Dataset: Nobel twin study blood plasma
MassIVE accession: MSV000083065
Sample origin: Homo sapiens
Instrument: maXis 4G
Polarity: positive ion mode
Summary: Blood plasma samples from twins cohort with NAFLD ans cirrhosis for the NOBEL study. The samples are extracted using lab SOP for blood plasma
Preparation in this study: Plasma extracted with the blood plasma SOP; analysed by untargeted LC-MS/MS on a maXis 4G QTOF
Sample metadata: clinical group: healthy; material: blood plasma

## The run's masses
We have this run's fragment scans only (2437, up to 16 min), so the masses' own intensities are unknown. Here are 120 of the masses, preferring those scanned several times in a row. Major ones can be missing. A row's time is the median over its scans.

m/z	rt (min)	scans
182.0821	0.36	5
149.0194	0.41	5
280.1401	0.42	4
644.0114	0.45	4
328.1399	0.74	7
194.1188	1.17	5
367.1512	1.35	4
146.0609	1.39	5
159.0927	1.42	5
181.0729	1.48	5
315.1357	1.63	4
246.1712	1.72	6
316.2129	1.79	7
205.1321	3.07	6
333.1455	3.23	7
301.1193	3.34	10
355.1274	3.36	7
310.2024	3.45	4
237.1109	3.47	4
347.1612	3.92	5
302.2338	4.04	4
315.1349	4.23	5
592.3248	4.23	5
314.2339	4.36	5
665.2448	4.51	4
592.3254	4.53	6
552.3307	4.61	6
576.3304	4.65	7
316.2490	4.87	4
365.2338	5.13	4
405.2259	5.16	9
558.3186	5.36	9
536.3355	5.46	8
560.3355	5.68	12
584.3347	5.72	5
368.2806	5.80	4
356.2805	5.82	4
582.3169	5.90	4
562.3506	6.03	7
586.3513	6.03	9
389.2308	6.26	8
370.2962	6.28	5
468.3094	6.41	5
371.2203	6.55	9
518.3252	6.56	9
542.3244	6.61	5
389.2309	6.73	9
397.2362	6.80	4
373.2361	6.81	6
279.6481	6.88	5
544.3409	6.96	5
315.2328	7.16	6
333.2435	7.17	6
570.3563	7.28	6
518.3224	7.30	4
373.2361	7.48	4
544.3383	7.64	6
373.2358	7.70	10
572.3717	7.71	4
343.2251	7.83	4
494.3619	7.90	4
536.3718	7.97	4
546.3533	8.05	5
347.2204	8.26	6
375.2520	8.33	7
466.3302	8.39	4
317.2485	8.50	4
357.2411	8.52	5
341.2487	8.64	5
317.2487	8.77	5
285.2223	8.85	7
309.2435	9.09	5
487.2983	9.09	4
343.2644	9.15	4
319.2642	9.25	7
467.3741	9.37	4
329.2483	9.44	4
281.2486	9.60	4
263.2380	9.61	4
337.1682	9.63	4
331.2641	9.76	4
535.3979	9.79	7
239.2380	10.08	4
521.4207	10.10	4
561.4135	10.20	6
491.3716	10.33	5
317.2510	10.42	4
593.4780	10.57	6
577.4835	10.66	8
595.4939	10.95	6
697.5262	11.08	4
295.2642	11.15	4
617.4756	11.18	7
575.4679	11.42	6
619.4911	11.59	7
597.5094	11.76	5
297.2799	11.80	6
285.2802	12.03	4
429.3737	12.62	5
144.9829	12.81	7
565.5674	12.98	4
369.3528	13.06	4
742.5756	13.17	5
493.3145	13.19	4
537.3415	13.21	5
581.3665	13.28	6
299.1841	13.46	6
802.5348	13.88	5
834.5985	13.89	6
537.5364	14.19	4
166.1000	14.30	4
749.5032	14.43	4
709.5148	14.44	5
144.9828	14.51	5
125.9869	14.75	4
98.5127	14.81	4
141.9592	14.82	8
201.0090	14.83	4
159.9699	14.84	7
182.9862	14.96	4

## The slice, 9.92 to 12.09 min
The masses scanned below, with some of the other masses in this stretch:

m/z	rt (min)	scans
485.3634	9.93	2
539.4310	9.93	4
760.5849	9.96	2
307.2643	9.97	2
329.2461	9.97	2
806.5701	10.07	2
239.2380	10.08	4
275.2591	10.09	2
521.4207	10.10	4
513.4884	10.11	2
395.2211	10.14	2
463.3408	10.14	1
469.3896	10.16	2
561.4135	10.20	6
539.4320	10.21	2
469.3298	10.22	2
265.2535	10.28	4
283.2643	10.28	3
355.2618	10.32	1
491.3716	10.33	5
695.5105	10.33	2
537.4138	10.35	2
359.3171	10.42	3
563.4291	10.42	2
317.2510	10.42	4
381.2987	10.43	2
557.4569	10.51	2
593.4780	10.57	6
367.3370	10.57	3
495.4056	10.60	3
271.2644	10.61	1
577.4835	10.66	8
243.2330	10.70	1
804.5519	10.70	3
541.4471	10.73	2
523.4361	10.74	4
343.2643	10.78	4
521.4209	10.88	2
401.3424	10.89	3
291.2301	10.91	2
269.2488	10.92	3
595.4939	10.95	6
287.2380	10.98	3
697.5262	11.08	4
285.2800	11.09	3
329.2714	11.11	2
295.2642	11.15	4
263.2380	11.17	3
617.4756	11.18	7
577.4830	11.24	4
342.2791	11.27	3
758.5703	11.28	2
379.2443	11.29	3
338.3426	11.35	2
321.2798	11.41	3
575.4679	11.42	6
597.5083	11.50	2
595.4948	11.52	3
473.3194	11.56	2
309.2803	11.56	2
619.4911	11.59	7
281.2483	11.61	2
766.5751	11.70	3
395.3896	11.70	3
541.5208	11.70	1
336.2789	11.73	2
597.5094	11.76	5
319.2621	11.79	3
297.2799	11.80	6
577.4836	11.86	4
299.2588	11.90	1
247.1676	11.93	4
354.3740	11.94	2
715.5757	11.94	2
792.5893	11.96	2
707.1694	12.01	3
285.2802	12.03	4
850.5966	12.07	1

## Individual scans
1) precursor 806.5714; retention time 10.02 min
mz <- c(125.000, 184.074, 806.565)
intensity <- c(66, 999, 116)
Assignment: Lipid PC 38:6 (C46H80NO8P, [M+H]+); chains and positions are not fixed. Confidence 0.96.
Peaks:
- 125.000: C2H6O4P+
- 184.074: C5H15NO4P+
- 806.565: C46H81NO8P+ (precursor)

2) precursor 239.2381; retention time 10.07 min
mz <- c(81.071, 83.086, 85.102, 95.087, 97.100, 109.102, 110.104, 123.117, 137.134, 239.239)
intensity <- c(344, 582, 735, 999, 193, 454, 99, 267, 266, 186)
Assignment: The ion is C16H31O+. May be an in-source fragment. Confidence 1.00.
Peaks:
- 81.071: C6H9+
- 83.086: C6H11+
- 85.102: C6H13+
- 95.087: C7H11+
- 109.102: C8H13+
- 123.117: C9H15+
- 137.134: C10H17+
- 239.239: C16H31O+ (precursor)

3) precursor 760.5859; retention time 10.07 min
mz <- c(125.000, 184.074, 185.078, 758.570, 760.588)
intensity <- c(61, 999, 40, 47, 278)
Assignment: Lipid: PC 34:1 (C42H82NO8P, [M+H]+).
Peaks:
- 125.000: C2H6O4P+
- 184.074: C5H15NO4P+
- 760.588: C42H83NO8P+ (precursor)

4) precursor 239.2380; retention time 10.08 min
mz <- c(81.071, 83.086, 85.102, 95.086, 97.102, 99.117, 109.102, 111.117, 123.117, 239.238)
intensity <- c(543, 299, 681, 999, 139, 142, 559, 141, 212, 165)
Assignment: The ion is C16H31O+. May be an in-source fragment. Confidence 1.00.
Peaks:
- 81.071: C6H9+
- 83.086: C6H11+
- 85.102: C6H13+
- 95.086: C7H11+
- 97.102: C7H13+
- 99.117: C7H15+
- 109.102: C8H13+
- 111.117: C8H15+
- 123.117: C9H15+
- 239.238: C16H31O+ (precursor)

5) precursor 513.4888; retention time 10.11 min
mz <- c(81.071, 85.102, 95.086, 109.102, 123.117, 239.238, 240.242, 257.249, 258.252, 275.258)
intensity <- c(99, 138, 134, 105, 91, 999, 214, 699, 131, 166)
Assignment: The ion is C32H65O4+. Confidence 1.00.
Peaks:
- 81.071: C6H9+
- 85.102: C6H13+
- 95.086: C7H11+
- 109.102: C8H13+
- 123.117: C9H15+
- 239.238: C16H31O+
- 257.249: C16H33O2+
- 275.258: C16H35O3+

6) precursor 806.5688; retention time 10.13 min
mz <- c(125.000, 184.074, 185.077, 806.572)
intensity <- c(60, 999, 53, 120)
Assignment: phosphatidylcholine; PC 38:6; C46H80NO8P; [M+H]+.
Peaks:
- 125.000: C2H6O4P+
- 184.074: C5H15NO4P+
- 806.572: C46H81NO8P+ (precursor)

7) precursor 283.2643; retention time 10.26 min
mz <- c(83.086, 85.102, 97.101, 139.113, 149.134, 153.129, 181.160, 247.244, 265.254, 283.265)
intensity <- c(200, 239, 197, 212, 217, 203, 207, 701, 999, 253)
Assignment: The ion is C18H35O2+. Confidence 1.00.
Peaks:
- 83.086: C6H11+
- 85.102: C6H13+
- 97.101: C7H13+
- 139.113: C9H15O+
- 153.129: C10H17O+
- 181.160: C12H21O+
- 247.244: C18H31+ (2 H2O lost)
- 265.254: C18H33O+ (H2O lost)
- 283.265: C18H35O2+ (precursor)

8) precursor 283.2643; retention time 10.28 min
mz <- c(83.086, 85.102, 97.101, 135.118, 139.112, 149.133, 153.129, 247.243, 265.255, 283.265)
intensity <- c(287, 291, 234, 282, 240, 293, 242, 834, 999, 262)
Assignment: The ion is C18H35O2+. Confidence 1.00.
Peaks:
- 83.086: C6H11+
- 85.102: C6H13+
- 97.101: C7H13+
- 135.118: C10H15+
- 139.112: C9H15O+
- 149.133: C11H17+
- 153.129: C10H17O+
- 247.243: C18H31+ (2 H2O lost)
- 265.255: C18H33O+ (H2O lost)
- 283.265: C18H35O2+ (precursor)

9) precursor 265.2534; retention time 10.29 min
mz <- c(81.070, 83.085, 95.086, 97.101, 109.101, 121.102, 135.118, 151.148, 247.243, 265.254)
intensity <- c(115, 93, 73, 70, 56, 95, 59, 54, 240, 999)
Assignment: The ion is C18H33O+. Confidence 1.00.
Peaks:
- 81.070: C6H9+
- 83.085: C6H11+
- 95.086: C7H11+
- 97.101: C7H13+
- 109.101: C8H13+
- 121.102: C9H13+
- 135.118: C10H15+
- 151.148: C11H19+
- 247.243: C18H31+ (H2O lost)
- 265.254: C18H33O+ (precursor)

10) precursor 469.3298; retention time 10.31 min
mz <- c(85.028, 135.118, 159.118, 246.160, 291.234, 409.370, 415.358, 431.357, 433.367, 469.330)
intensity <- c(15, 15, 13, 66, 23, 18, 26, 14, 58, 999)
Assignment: The ion is C28H46NaO4+. This ion alone may not settle the call. Confidence 0.90.
Peaks:
- 85.028: C4H5O2+
- 135.118: C10H15+
- 159.118: C12H15+
- 291.234: C19H31O2+
- 469.330: C28H46NaO4+ (precursor)

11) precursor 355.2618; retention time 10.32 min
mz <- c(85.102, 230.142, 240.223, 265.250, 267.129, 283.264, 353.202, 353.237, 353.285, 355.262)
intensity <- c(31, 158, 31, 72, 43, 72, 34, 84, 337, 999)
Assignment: By mass alone: 85.102 C6H13+.

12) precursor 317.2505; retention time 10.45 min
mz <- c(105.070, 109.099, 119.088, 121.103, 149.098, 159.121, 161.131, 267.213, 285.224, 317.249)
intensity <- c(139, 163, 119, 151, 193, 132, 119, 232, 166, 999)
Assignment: The ion is C21H33O2+. This scan alone may not settle the call.

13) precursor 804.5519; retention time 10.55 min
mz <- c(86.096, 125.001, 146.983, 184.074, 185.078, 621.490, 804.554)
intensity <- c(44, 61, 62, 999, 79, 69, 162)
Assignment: Lipid PC 38:7 (C46H78NO8P, [M+H]+); chains and positions are not fixed. Confidence 0.94.
Peaks:
- 86.096: C5H12N+
- 125.001: C2H6O4P+
- 184.074: C5H15NO4P+
- 804.554: C46H79NO8P+ (precursor)

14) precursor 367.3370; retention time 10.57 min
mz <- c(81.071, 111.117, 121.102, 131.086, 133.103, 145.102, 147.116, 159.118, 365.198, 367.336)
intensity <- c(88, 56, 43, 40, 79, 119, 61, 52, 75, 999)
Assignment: The ion is C27H43+. Confidence 0.98.
Peaks:
- 81.071: C6H9+
- 111.117: C8H15+
- 121.102: C9H13+
- 131.086: C10H11+
- 133.103: C10H13+
- 145.102: C11H13+
- 159.118: C12H15+
- 367.336: C27H43+ (precursor)

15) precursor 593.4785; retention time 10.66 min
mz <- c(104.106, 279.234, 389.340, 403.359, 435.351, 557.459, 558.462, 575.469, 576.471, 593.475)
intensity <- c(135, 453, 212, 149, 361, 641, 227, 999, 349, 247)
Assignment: The ion is C36H65O6+. Confidence 0.95.
Peaks:
- 279.234: C18H31O2+
- 403.359: C27H47O2+
- 435.351: C27H47O4+
- 557.459: C36H61O4+ (2 H2O lost)
- 575.469: C36H63O5+ (H2O lost)
- 593.475: C36H65O6+ (precursor)

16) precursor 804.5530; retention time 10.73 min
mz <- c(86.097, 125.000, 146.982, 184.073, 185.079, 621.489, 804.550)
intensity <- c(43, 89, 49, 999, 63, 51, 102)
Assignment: Lipid PC 38:7 (C46H78NO8P, [M+H]+); chains and positions are not fixed. Confidence 0.94.
Peaks:
- 86.097: C5H12N+
- 125.000: C2H6O4P+
- 184.073: C5H15NO4P+
- 804.550: C46H79NO8P+ (precursor)

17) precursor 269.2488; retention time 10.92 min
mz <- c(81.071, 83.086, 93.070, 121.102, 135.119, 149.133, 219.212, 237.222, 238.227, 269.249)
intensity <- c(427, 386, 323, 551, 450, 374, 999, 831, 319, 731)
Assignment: The ion is C17H33O2+. Confidence 1.00. Likely class: Fatty Acyls.
Ranked candidates for C17H34O3 [M+H-H2O]+:
- methyl 7-hydroxyhexadecanoate, CCCCCCCCCC(O)CCCCCC(=O)OC, p=7%
- methyl 10-hydroxyhexadecanoate, CCCCCCC(O)CCCCCCCCC(=O)OC, p=7%
- methyl 8-hydroxyhexadecanoate, CCCCCCCCC(O)CCCCCCC(=O)OC, p=6%
- methyl 6-hydroxyhexadecanoate, CCCCCCCCCCC(O)CCCCC(=O)OC, p=5%
- methyl 9-hydroxyhexadecanoate, CCCCCCCC(O)CCCCCCCC(=O)OC, p=3%
- something else, p=72%
Peaks:
- 81.071: C6H9+
- 83.086: C6H11+
- 93.070: C7H9+
- 121.102: C9H13+
- 219.212: C16H27+
- 237.222: C16H29O+ (CH4O lost)
- 269.249: C17H33O2+ (precursor)

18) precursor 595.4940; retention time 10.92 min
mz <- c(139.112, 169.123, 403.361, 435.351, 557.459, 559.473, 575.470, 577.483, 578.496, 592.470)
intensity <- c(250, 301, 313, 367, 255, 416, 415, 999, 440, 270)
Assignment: Best ion formula, uncertain: C36H67O6+. Confidence 0.70.
Peaks:
- 139.112: C9H15O+
- 169.123: C10H17O2+
- 403.361: C27H47O2+
- 435.351: C27H47O4+
- 559.473: C36H63O4+ (2 H2O lost)
- 577.483: C36H65O5+ (H2O lost)
- 578.496: C36H66O5+•

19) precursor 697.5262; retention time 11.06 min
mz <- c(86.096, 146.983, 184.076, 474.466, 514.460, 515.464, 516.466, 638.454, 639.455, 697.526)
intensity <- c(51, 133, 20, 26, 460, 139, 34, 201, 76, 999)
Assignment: Lipid SM 32:1;O2 (C37H75N2O6P, [M+Na]+); chains and positions are not fixed. Confidence 0.97.
Peaks:
- 86.096: C5H12N+
- 146.983: C2H5NaO4P+
- 184.076: C12H10NO+
- 474.466: C30H61NNaO+
- 514.460: C32H61NNaO2+
- 638.454: C34H66NNaO6P+ (C3H9N lost)
- 697.526: C37H75N2NaO6P+ (precursor)

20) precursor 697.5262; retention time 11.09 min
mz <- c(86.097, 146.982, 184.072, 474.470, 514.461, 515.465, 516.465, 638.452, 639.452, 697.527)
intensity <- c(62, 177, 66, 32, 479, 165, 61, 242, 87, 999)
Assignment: Lipid SM 32:1;O2 (C37H75N2O6P, [M+Na]+); chains and positions are not fixed. Confidence 0.95.
Peaks:
- 86.097: C5H12N+
- 146.982: C2H5NaO4P+
- 474.470: C32H60NO+
- 514.461: C32H61NNaO2+
- 638.452: C34H66NNaO6P+ (C3H9N lost)
- 639.452: C33H65N2NaO6P+ (C4H10 lost)
- 697.527: C37H75N2NaO6P+ (precursor)

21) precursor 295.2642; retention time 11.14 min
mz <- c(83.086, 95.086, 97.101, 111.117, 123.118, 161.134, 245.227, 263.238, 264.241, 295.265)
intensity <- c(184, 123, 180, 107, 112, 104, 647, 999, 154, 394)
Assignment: The ion is C19H35O2+. Confidence 1.00.
Peaks:
- 83.086: C6H11+
- 95.086: C7H11+
- 97.101: C7H13+
- 111.117: C8H15+
- 123.118: C9H15+
- 161.134: C12H17+
- 245.227: C18H29+
- 263.238: C18H31O+ (CH4O lost)
- 295.265: C19H35O2+ (precursor)

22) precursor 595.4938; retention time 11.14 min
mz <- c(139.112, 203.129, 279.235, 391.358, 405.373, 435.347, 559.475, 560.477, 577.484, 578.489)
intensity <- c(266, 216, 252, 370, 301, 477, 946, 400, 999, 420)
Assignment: Best ion formula, uncertain: C36H67O6+. Confidence 0.83.
Peaks:
- 139.112: C9H15O+
- 203.129: C10H19O4+
- 279.235: C18H31O2+
- 391.358: C26H47O2+
- 405.373: C27H49O2+
- 435.347: C27H47O4+
- 559.475: C36H63O4+ (2 H2O lost)
- 577.484: C36H65O5+ (H2O lost)

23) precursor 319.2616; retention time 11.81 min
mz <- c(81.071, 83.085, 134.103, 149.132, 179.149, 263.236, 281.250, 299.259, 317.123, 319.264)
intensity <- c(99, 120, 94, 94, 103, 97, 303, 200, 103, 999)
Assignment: The ion is C19H36NaO2+. This ion alone may not settle the call.

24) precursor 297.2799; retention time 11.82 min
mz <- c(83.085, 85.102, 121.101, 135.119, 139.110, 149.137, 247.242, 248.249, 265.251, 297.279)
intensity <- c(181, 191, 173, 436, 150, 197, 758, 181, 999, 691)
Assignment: The ion is C19H37O2+. This scan alone may not settle the call.

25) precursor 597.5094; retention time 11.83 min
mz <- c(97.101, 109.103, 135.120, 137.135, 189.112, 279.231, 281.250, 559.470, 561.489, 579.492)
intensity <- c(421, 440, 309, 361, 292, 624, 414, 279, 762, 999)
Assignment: Best ion formula, uncertain: C36H69O6+.

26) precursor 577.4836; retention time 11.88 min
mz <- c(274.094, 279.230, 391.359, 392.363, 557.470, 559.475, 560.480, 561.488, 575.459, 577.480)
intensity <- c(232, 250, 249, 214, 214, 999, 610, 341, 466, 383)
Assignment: The ion is C36H65O5+.

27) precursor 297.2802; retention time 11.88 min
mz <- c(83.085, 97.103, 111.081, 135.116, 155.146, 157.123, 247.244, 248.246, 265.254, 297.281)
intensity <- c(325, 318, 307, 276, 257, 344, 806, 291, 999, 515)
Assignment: Ion C19H37O2+, likely [M+H]+ of C19H36O2; structure open. Confidence 0.75. Likely class: Fatty Acyls.
Peaks:
- 83.085: C6H11+
- 111.081: C7H11O+
- 157.123: C9H17O2+
- 247.244: C18H31+
- 265.254: C18H33O+ (CH4O lost)
- 297.281: C19H37O2+ (precursor)

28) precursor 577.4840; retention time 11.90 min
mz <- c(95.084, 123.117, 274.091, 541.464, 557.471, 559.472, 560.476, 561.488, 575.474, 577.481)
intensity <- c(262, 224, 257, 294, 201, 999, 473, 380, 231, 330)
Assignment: Best ion formula, uncertain: C36H65O5+.

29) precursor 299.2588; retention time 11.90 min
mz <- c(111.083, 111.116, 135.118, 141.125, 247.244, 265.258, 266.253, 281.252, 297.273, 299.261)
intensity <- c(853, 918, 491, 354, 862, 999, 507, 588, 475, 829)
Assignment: The ion is C18H35O3+.

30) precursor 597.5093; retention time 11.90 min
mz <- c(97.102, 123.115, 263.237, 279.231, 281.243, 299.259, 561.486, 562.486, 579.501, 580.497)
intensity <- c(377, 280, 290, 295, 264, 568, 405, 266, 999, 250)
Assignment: Best ion formula, uncertain: C36H69O6+.

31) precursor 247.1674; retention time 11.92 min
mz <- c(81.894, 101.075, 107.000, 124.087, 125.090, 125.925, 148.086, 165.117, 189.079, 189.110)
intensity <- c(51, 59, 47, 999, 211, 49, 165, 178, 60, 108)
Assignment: The ion is C12H19N6+. This scan alone may not settle the call. Confidence 0.97.
Peaks:
- 124.087: C6H10N3+

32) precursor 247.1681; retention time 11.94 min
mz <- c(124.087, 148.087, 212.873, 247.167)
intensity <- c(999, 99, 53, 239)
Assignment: The ion is C12H19N6+. This scan alone may not settle the call. Confidence 0.92.
Peaks:
- 124.087: C6H10N3+
- 148.087: C8H10N3+ (C4H9N3 lost)
- 247.167: C12H19N6+ (precursor)

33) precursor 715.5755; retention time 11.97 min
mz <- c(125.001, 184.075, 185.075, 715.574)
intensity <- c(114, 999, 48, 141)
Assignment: Probably SM 35:2;O2, C40H79N2O6P, as [M+H]+. Confidence 0.83.
Peaks:
- 125.001: C2H6O4P+
- 184.075: C5H15NO4P+
- 715.574: C40H80N2O6P+ (precursor)

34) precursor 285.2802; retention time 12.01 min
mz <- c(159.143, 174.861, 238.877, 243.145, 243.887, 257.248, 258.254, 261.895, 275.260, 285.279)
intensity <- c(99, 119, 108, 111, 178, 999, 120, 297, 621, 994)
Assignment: [M+H]+ of C18H36O2; a weak lead is ethyl hexadecanoate, CCCCCCCCCCCCCCCC(=O)OCC or something close to it.

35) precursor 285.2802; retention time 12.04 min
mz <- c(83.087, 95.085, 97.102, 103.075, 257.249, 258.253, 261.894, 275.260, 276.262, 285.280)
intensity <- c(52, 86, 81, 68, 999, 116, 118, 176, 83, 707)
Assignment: [M+H]+ of C18H36O2; a weak lead is ethyl hexadecanoate, CCCCCCCCCCCCCCCC(=O)OCC or something close to it. Confidence 0.69.
Peaks:
- 95.085: C7H11+
- 97.102: C7H13+
- 103.075: C5H11O2+
- 257.249: C16H33O2+ (C2H4 lost)
- 285.280: C18H37O2+ (precursor)

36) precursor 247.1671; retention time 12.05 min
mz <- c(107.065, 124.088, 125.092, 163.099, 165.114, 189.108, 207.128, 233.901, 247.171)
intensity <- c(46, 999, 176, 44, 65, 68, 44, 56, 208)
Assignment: The ion is C12H19N6+. This scan alone may not settle the call. Confidence 0.97.
Peaks:
- 124.088: C6H10N3+
- 163.099: C8H11N4+ (C4H8N2 lost)
- 165.114: C8H13N4+ (C4H6N2 lost)

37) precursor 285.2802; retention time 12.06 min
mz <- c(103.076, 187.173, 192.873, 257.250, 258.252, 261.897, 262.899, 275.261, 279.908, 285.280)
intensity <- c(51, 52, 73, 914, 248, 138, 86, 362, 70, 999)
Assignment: [M+H]+ of C18H36O2; a weak lead is ethyl hexadecanoate, CCCCCCCCCCCCCCCC(=O)OCC or something close to it. Confidence 0.58.
Peaks:
- 103.076: C5H11O2+
- 257.250: C16H33O2+ (C2H4 lost)
- 285.280: C18H37O2+ (precursor)

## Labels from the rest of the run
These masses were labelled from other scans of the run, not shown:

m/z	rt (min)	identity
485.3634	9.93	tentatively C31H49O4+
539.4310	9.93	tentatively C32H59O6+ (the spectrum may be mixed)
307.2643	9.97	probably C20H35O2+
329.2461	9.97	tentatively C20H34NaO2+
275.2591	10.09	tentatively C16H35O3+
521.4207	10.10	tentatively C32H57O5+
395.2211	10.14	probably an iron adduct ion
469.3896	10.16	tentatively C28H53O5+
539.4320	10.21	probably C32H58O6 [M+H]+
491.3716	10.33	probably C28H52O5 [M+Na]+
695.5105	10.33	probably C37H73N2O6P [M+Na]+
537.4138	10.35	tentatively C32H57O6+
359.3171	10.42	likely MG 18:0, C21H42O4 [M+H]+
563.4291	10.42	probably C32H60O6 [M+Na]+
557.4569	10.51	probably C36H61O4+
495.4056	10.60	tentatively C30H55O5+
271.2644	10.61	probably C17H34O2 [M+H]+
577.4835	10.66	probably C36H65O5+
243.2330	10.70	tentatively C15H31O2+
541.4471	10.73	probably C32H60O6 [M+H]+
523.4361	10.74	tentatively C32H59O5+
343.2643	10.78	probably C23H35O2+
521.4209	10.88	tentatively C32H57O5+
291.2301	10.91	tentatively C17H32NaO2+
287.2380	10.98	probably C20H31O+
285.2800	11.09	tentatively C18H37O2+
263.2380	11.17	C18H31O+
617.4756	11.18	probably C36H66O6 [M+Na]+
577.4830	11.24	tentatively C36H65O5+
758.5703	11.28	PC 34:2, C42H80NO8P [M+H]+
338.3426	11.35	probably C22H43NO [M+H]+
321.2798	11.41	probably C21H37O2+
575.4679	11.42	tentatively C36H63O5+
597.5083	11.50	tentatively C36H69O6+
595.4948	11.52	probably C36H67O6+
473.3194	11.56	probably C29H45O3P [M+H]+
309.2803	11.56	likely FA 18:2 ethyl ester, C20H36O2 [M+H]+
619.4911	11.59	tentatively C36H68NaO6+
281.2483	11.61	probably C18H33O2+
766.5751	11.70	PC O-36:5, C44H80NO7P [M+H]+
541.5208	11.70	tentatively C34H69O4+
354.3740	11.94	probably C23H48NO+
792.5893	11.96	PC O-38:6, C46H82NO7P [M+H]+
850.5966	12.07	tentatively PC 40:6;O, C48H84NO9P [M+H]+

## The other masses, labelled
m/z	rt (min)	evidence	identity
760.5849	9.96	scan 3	PC 34:1, C42H82NO8P [M+H]+
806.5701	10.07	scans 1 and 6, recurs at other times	PC 38:6, C46H80NO8P [M+H]+ (perhaps background, or a peak's tail)
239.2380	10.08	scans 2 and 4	C16H31O+
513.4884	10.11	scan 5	C32H65O4+
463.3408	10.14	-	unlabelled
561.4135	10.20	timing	probably [M+Na]+ of the molecule that gives 539.4320 (C32H58O6)
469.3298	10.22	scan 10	probably C28H46NaO4+
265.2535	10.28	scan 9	C18H33O+
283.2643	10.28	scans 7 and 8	C18H35O2+
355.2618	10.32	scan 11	unlabelled
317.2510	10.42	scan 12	probably C21H33O2+
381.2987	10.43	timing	probably [M+Na]+ of the molecule that gives 359.3171 (likely MG 18:0)
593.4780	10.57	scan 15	C36H65O6+
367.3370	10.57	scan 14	C27H43+
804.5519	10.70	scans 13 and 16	PC 38:7, C46H78NO8P [M+H]+
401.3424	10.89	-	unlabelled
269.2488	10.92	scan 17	C17H33O2+
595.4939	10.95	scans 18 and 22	tentatively C36H67O6+
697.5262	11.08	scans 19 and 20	SM 32:1;O2, C37H75N2O6P [M+Na]+
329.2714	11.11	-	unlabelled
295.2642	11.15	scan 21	C19H35O2+
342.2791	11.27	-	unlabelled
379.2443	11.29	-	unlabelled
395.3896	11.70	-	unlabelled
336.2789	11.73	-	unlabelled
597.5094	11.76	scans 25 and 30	tentatively C36H69O6+
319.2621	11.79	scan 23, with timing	probably [M+Na]+ of the molecule that gives 297.2799 (C19H36O2)
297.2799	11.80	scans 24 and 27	probably C19H36O2 [M+H]+
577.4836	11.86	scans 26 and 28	probably C36H65O5+
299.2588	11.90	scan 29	probably C18H35O3+
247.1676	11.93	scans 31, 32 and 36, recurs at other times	probably C12H19N6+ (perhaps background, or a peak's tail)
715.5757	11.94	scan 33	likely SM 35:2;O2, C40H79N2O6P [M+H]+
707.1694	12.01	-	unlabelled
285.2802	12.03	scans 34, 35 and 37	tentatively ethyl hexadecanoate or an isomer, C18H36O2 [M+H]+

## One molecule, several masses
- At 10.21 min, 2 masses probably come from one molecule, C32H58O6: 539.4320 [M+H]+ and 561.4135 [M+Na]+.
- At 10.42 min, 2 masses probably come from one molecule, likely MG 18:0 (C21H42O4): 359.3171 [M+H]+ and 381.2987 [M+Na]+.
- At 11.80 min, 2 masses probably come from one molecule, C19H36O2: 297.2799 [M+H]+ and 319.2621 [M+Na]+.